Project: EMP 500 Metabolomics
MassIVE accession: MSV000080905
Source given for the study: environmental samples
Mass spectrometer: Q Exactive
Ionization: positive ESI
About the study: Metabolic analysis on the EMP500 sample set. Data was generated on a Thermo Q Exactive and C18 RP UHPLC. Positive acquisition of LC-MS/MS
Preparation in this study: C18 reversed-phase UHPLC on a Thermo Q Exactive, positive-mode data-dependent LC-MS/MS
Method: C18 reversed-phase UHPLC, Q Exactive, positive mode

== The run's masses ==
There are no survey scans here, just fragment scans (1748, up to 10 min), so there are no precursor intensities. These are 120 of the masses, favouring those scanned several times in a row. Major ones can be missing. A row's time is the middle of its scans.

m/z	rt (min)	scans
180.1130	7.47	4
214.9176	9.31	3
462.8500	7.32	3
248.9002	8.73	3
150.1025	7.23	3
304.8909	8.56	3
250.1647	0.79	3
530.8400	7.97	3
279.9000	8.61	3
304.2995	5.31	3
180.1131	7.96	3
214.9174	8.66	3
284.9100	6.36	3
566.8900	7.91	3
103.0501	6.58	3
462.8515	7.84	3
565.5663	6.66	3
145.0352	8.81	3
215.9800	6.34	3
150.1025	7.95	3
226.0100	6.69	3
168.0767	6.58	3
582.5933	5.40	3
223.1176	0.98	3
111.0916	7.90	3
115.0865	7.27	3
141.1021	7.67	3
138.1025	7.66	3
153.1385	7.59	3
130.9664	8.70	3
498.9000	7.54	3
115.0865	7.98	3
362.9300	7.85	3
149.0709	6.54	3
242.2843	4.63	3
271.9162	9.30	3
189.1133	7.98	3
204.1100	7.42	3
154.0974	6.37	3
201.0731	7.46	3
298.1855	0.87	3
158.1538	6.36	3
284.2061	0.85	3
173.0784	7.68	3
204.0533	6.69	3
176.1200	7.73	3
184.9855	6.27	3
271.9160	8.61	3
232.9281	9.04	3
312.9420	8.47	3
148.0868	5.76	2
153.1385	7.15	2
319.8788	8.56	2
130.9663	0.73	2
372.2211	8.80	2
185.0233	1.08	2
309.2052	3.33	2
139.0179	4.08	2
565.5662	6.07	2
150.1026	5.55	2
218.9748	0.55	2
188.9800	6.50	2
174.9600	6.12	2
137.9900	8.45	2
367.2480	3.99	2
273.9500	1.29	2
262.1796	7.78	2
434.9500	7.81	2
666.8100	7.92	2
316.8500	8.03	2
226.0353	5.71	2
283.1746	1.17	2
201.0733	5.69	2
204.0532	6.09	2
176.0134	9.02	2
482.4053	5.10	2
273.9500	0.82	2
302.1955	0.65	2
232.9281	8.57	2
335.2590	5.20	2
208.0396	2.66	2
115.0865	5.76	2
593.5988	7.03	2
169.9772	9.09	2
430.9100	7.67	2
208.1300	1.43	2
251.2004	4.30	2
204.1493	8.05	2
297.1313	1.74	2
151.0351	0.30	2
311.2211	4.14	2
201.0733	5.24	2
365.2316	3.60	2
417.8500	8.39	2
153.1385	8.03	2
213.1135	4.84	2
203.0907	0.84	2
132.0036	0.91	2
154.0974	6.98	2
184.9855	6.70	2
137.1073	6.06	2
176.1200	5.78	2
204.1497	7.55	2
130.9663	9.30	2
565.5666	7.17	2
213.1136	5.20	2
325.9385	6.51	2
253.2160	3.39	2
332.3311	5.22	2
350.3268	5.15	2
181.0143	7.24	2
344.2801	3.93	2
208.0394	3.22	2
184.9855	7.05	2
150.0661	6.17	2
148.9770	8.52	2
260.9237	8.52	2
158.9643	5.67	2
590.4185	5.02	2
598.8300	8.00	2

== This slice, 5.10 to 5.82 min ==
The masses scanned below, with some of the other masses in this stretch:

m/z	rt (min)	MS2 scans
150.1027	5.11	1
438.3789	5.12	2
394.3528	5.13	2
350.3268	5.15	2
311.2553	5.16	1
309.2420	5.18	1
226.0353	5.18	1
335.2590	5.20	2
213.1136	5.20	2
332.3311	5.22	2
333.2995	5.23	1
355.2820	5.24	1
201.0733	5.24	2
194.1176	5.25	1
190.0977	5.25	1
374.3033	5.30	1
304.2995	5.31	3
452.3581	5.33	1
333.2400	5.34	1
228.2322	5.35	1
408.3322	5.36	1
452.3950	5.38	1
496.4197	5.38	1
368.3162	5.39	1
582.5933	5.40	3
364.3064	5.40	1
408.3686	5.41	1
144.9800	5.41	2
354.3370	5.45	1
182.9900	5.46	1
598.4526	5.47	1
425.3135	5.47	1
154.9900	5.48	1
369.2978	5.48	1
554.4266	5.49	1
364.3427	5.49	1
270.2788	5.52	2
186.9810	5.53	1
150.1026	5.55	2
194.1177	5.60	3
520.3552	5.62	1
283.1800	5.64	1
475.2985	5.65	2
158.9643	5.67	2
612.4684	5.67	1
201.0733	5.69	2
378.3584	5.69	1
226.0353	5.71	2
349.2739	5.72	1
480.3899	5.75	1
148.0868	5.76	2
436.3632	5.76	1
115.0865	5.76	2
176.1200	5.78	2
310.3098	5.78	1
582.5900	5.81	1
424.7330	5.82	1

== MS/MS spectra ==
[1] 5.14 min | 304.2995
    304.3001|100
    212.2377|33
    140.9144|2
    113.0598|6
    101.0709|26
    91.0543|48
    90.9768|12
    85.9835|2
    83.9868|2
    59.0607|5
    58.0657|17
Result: [M]+ of C21H38N; probably Benzododecinium, CCCCCCCCCCCC[N+](C)(C)Cc1ccccc1 or a near isomer. (p = 0.74).
Peak formulas, by exact mass:
m/z 58.0657 C3H8N+
m/z 91.0543 C7H7+
m/z 212.2377 C14H30N+ (C7H8 lost)
m/z 304.3001 C21H38N+ precursor

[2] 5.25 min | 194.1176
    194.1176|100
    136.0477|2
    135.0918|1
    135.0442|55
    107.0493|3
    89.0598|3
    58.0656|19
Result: Likely formula C11H16NO2 ([M]+, ion C11H16NO2+). (p = 0.88).
Ranked candidates for C11H16NO2 [M]+:
(4-carboxyphenyl)methyl-trimethylazanium, C[N+](C)(C)Cc1ccc(C(=O)O)cc1 0.57
(3-carboxyphenyl)methyl-trimethylazanium, C[N+](C)(C)Cc1cccc(C(=O)O)c1 0.06
none of these 0.37
Peak formulas, by exact mass:
m/z 58.0656 C3H8N+
m/z 107.0493 C7H7O+ (C4H9NO lost)
m/z 135.0442 C8H7O2+ (C3H9N lost)
m/z 194.1176 C11H16NO2+ precursor

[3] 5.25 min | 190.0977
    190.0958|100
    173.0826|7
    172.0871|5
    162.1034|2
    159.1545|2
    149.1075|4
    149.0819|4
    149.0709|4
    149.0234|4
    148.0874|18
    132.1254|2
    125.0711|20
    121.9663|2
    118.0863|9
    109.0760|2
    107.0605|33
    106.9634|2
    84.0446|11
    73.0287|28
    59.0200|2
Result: Losses from the precursor: H2O to 172.0871, C2H2O to 148.0874. Fragments with one fitting formula: 109.0760 C6H9N2+, 107.0605 C6H7N2+, 84.0446 C4H6NO+. Commonly read as 84.0446 (glutamate or glutamine fragment), though other structures fit.

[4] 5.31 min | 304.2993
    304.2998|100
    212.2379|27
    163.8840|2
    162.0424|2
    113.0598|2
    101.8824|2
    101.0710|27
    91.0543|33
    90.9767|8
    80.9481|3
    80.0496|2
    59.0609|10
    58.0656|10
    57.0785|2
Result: [M]+ of C21H38N; probably Benzododecinium, CCCCCCCCCCCC[N+](C)(C)Cc1ccccc1 or a near isomer. (p = 0.73). Likely class: Benzene and substituted derivatives.
Peak formulas, by exact mass:
m/z 58.0656 C3H8N+
m/z 80.0496 C5H6N+
m/z 91.0543 C7H7+
m/z 212.2379 C14H30N+ (C7H8 lost)
m/z 304.2998 C21H38N+ precursor

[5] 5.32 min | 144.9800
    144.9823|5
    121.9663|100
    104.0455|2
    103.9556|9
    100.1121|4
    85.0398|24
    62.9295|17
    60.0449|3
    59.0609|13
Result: Likely inorganic or metal-containing ion. This scan alone may not settle the call. (p = 0.72)

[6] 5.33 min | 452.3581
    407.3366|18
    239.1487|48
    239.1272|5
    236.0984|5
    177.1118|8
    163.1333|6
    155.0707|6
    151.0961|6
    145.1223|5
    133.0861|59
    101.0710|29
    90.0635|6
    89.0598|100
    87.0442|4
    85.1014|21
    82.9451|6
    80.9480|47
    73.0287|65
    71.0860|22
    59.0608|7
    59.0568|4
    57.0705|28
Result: Likely formula C23H46O7 ([M+NH4]+, ion C23H50NO7+). (p = 0.85).
Ranked candidates for C23H46O7 [M+NH4]+:
CCCCCCCCCCCCOCCOCCOCCOCCOCCOC=O (in silico) 0.09
C=CCCCCCCCCCOCCOCCOCCOCCOCCOCCO 0.07
none of these 0.84
Peak formulas, by exact mass:
m/z 57.0705 C4H9+
m/z 71.0860 C5H11+
m/z 73.0287 C3H5O2+
m/z 85.1014 C6H13+
m/z 87.0442 C4H7O2+
m/z 89.0598 C4H9O2+
m/z 133.0861 C6H13O3+
m/z 145.1223 C8H17O2+
m/z 151.0961 C6H15O4+
m/z 155.0707 C8H11O3+
m/z 163.1333 C8H19O3+
m/z 177.1118 C8H17O4+
m/z 239.1272 C13H19O4+
m/z 239.1487 C10H23O6+
m/z 407.3366 C22H47O6+ (CH3NO lost)

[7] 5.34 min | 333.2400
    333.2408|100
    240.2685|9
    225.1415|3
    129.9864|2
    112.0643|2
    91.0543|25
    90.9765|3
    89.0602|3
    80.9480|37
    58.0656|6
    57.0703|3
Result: Tentative composition C21H33O3+. This scan alone may not settle the call.

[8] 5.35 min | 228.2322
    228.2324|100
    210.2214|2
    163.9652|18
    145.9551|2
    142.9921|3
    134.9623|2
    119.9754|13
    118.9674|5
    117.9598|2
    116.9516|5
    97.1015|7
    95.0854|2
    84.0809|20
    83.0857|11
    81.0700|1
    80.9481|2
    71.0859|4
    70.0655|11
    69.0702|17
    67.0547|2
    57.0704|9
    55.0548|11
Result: Likely formula C14H29NO ([M+H]+, ion C14H30NO+). (p = 0.89).
Peak formulas, by exact mass:
m/z 55.0548 C4H7+
m/z 57.0704 C4H9+
m/z 67.0547 C5H7+
m/z 69.0702 C5H9+
m/z 70.0655 C4H8N+
m/z 71.0859 C5H11+
m/z 81.0700 C6H9+
m/z 83.0857 C6H11+
m/z 84.0809 C5H10N+
m/z 95.0854 C7H11+
m/z 97.1015 C7H13+
m/z 210.2214 C14H28N+ (H2O lost)
m/z 228.2324 C14H30NO+ precursor

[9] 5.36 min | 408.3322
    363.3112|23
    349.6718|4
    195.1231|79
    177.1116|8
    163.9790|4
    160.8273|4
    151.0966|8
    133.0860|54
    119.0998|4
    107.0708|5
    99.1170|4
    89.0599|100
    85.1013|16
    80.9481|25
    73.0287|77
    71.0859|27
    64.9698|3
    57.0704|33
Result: [M+NH4]+ of C21H42O6; probably 2-[2-[2-(2-dodecoxyethoxy)ethoxy]ethoxy]ethyl formate, CCCCCCCCCCCCOCCOCCOCCOCCOC=O or a near isomer. (p = 0.70).
Peak formulas, by exact mass:
m/z 57.0704 C4H9+
m/z 71.0859 C5H11+
m/z 73.0287 C3H5O2+
m/z 85.1013 C6H13+
m/z 107.0708 C4H11O3+
m/z 151.0966 C6H15O4+
m/z 195.1231 C8H19O5+
m/z 363.3112 C20H43O5+ (CH3NO lost)

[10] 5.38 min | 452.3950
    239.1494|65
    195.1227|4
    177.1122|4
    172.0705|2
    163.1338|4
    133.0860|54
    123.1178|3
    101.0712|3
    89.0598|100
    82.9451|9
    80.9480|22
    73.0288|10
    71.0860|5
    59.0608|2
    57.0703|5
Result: Tentatively CCCCCCCCCCCCCCOCCOCCOCCOCCOCCO or a related isomer (C24H50O6, [M+NH4]+). (p = 0.51).
Peak formulas, by exact mass:
m/z 57.0703 C4H9+
m/z 71.0860 C5H11+
m/z 73.0288 C3H5O2+
m/z 239.1494 C10H23O6+

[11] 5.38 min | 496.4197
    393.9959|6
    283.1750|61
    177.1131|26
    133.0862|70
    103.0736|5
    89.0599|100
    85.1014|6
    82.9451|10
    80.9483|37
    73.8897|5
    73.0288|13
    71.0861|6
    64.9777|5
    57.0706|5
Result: Likely formula C26H54O7 ([M+NH4]+, ion C26H58NO7+). (p = 0.88).
Peak formulas, by exact mass:
m/z 57.0706 C4H9+
m/z 71.0861 C5H11+
m/z 73.0288 C3H5O2+
m/z 85.1014 C6H13+
m/z 283.1750 C12H27O7+

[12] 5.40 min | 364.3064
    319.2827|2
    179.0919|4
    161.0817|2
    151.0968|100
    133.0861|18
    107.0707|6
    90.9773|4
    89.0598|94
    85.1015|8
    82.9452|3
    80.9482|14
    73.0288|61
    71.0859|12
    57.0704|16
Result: [M+NH4]+ of C19H38O5; probably 2-[2-(2-dodecoxyethoxy)ethoxy]ethyl formate, CCCCCCCCCCCCOCCOCCOCCOC=O or a near isomer. (p = 0.72).
Peak formulas, by exact mass:
m/z 57.0704 C4H9+
m/z 71.0859 C5H11+
m/z 73.0288 C3H5O2+
m/z 85.1015 C6H13+
m/z 107.0707 C4H11O3+
m/z 151.0968 C6H15O4+

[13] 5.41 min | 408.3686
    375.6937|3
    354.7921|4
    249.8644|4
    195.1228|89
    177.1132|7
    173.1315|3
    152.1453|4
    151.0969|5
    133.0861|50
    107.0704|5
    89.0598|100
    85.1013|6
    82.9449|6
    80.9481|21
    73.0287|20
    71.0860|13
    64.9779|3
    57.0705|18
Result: Tentatively 2-[2-[2-(2-tetradecoxyethoxy)ethoxy]ethoxy]ethanol, CCCCCCCCCCCCCCOCCOCCOCCOCCO or a related isomer (C22H46O5, [M+NH4]+). (p = 0.62).
Peak formulas, by exact mass:
m/z 57.0705 C4H9+
m/z 71.0860 C5H11+
m/z 73.0287 C3H5O2+
m/z 85.1013 C6H13+
m/z 107.0704 C4H11O3+
m/z 151.0969 C6H15O4+
m/z 195.1228 C8H19O5+

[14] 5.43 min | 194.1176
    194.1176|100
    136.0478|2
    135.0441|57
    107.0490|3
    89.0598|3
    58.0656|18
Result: Likely formula C11H16NO2 ([M]+, ion C11H16NO2+). (p = 0.88).
Ranked candidates for C11H16NO2 [M]+:
(4-carboxyphenyl)methyl-trimethylazanium, C[N+](C)(C)Cc1ccc(C(=O)O)cc1 0.57
(3-carboxyphenyl)methyl-trimethylazanium, C[N+](C)(C)Cc1cccc(C(=O)O)c1 0.06
none of these 0.37
Peak formulas, by exact mass:
m/z 58.0656 C3H8N+
m/z 107.0490 C7H7O+ (C4H9NO lost)
m/z 135.0441 C8H7O2+ (C3H9N lost)
m/z 194.1176 C11H16NO2+ precursor

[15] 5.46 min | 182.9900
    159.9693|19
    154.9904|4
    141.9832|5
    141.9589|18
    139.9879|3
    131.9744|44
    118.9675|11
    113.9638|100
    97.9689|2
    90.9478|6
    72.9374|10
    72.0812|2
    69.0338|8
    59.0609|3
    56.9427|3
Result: Likely inorganic or metal-containing ion. This scan alone may not settle the call. (p = 0.77)

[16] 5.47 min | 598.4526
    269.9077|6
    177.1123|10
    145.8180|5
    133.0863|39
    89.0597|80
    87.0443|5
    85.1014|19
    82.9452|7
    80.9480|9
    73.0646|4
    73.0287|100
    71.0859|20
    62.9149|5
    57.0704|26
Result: Tentative composition C30H64NO10+. (p = 0.60).
Ranked candidates for C30H60O10 [M+NH4]+:
CCCCCCCCCCCCCC(=O)OCCOCCOCCOCCOCCOCCOCCOCCO 0.16
CCCCCCCCCCCCOCCOCCOCCOCCOCCOCCOCCOCCOC(C)=O 0.03
none of these 0.81
Peak formulas, by exact mass:
m/z 57.0704 C4H9+
m/z 71.0859 C5H11+
m/z 73.0287 C3H5O2+
m/z 73.0646 C4H9O+
m/z 85.1014 C6H13+
m/z 87.0443 C4H7O2+
m/z 89.0597 C4H9O2+
m/z 133.0863 C6H13O3+
m/z 177.1123 C8H17O4+

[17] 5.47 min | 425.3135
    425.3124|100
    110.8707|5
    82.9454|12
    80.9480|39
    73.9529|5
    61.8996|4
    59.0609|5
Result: The ion is C25H42N2NaO2+. This ion alone may not settle the call.

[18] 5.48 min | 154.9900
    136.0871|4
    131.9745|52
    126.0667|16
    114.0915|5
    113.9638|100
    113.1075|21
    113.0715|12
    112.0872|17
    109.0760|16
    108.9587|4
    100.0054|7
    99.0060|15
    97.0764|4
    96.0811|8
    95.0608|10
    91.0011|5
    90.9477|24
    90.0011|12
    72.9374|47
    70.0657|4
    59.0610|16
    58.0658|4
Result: Likely iron adduct ion: FeC4H7N2O+. (p = 0.90)

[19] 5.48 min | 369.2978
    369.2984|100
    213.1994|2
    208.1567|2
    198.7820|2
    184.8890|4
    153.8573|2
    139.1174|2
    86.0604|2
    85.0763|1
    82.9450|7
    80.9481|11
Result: The ion is C20H42NaO4+. This ion alone may not settle the call.

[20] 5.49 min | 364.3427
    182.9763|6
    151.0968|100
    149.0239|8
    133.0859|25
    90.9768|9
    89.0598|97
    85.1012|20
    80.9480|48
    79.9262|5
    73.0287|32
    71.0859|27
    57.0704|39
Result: Tentatively 2-[2-(2-tetradecoxyethoxy)ethoxy]ethanol, CCCCCCCCCCCCCCOCCOCCOCCO or a related isomer (C20H42O4, [M+NH4]+). (p = 0.70).
Peak formulas, by exact mass:
m/z 57.0704 C4H9+
m/z 71.0859 C5H11+
m/z 73.0287 C3H5O2+
m/z 85.1012 C6H13+
m/z 151.0968 C6H15O4+

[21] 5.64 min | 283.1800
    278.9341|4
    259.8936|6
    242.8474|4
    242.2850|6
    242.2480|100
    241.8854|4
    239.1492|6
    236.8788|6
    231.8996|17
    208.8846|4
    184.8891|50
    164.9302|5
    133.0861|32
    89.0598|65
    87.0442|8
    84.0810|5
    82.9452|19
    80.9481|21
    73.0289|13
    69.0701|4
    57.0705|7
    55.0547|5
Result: Fragments with one fitting formula: 89.0598 C4H9O2+, 73.0289 C3H5O2+, 57.0705 C4H9+. Commonly read as 89.0598 (polyethylene glycol unit), though other structures fit.

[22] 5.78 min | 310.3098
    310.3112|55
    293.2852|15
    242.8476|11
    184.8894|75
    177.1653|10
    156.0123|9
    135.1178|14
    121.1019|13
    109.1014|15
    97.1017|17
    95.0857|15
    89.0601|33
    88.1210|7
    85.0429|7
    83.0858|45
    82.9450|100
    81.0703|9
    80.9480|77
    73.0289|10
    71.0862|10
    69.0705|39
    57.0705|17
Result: Tentative composition C20H40NO+. Much of the strong signal is not assigned to this ion.

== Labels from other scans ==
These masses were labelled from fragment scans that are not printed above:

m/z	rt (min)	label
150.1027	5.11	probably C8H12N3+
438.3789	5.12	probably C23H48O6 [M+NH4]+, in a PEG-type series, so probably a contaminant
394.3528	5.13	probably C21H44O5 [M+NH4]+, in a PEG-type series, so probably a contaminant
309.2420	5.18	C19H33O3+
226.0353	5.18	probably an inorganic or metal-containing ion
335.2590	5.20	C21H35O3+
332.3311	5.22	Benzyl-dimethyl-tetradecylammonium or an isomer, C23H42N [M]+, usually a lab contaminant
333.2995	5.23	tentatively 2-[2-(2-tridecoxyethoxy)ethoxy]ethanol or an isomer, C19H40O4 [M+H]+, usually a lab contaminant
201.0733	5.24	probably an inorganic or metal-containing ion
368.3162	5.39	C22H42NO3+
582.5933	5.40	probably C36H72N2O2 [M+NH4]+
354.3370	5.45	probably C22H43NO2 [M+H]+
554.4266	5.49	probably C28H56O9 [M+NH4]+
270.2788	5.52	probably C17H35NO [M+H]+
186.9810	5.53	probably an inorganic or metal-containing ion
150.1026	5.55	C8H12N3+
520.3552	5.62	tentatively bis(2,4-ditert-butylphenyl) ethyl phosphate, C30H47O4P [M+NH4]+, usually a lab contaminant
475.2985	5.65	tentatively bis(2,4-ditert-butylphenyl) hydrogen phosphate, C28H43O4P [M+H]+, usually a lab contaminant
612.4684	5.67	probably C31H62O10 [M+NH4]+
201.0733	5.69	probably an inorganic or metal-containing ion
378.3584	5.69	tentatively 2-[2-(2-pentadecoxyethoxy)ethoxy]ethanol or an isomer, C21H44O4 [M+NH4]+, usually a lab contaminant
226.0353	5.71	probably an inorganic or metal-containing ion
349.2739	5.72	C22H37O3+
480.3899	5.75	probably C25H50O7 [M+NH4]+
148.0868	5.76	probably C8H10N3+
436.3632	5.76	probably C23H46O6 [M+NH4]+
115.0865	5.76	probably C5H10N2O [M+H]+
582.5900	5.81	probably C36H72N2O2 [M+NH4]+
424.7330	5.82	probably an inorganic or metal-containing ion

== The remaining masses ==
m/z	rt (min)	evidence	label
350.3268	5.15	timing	probably [M+NH4]+ of the molecule that gives 333.2995 (tentatively 2-[2-(2-tridecoxyethoxy)ethoxy]ethanol or an isomer), usually a lab contaminant
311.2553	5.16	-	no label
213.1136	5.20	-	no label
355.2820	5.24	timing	probably [M+Na]+ of the molecule that gives 333.2995 (tentatively 2-[2-(2-tridecoxyethoxy)ethoxy]ethanol or an isomer), usually a lab contaminant
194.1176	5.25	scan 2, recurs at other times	probably C11H16NO2 [M]+ (perhaps background, or a peak's tail)
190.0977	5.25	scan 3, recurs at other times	no label (perhaps background, or a peak's tail)
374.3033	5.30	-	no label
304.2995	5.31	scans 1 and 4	likely Benzododecinium or an isomer, C21H38N [M]+, usually a lab contaminant
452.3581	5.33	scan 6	probably C23H46O7 [M+NH4]+
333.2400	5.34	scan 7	tentatively C21H33O3+
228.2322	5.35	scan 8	probably C14H29NO [M+H]+
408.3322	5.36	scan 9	likely 2-[2-[2-(2-dodecoxyethoxy)ethoxy]ethoxy]ethyl formate or an isomer, C21H42O6 [M+NH4]+, usually a lab contaminant
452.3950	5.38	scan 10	tentatively CCCCCCCCCCCCCCOCCOCCOCCOCCOCCO or an isomer, C24H50O6 [M+NH4]+, usually a lab contaminant
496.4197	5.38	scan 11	probably C26H54O7 [M+NH4]+
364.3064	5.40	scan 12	likely 2-[2-(2-dodecoxyethoxy)ethoxy]ethyl formate or an isomer, C19H38O5 [M+NH4]+, usually a lab contaminant
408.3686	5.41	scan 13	tentatively 2-[2-[2-(2-tetradecoxyethoxy)ethoxy]ethoxy]ethanol or an isomer, C22H46O5 [M+NH4]+, usually a lab contaminant
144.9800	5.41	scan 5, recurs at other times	probably an inorganic or metal-containing ion (perhaps background, or a peak's tail)
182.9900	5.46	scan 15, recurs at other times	probably an inorganic or metal-containing ion (perhaps background, or a peak's tail)
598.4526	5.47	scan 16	tentatively C30H64NO10+
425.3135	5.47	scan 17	probably C25H42N2NaO2+
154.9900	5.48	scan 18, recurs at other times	probably an iron adduct ion (perhaps background, or a peak's tail)
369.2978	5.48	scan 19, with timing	probably [M+Na]+ of the molecule that gives 364.3427 (tentatively 2-[2-(2-tetradecoxyethoxy)ethoxy]ethanol or an isomer), usually a lab contaminant
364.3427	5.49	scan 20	tentatively 2-[2-(2-tetradecoxyethoxy)ethoxy]ethanol or an isomer, C20H42O4 [M+NH4]+, usually a lab contaminant
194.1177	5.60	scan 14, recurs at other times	probably C11H16NO2 [M]+ (perhaps background, or a peak's tail)
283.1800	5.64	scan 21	no label
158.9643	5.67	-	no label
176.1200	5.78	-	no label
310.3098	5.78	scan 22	tentatively C20H40NO+ (the spectrum may be mixed)

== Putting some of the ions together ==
- At 5.23 min, 3 masses probably come from one molecule, tentatively 2-[2-(2-tridecoxyethoxy)ethoxy]ethanol or an isomer (C19H40O4), usually a lab contaminant: 333.2995 [M+H]+, 355.2820 [M+Na]+ and 350.3268 [M+NH4]+.
- At 5.49 min, 2 masses probably come from one molecule, tentatively 2-[2-(2-tetradecoxyethoxy)ethoxy]ethanol or an isomer (C20H42O4), usually a lab contaminant: 364.3427 [M+NH4]+ and 369.2978 [M+Na]+.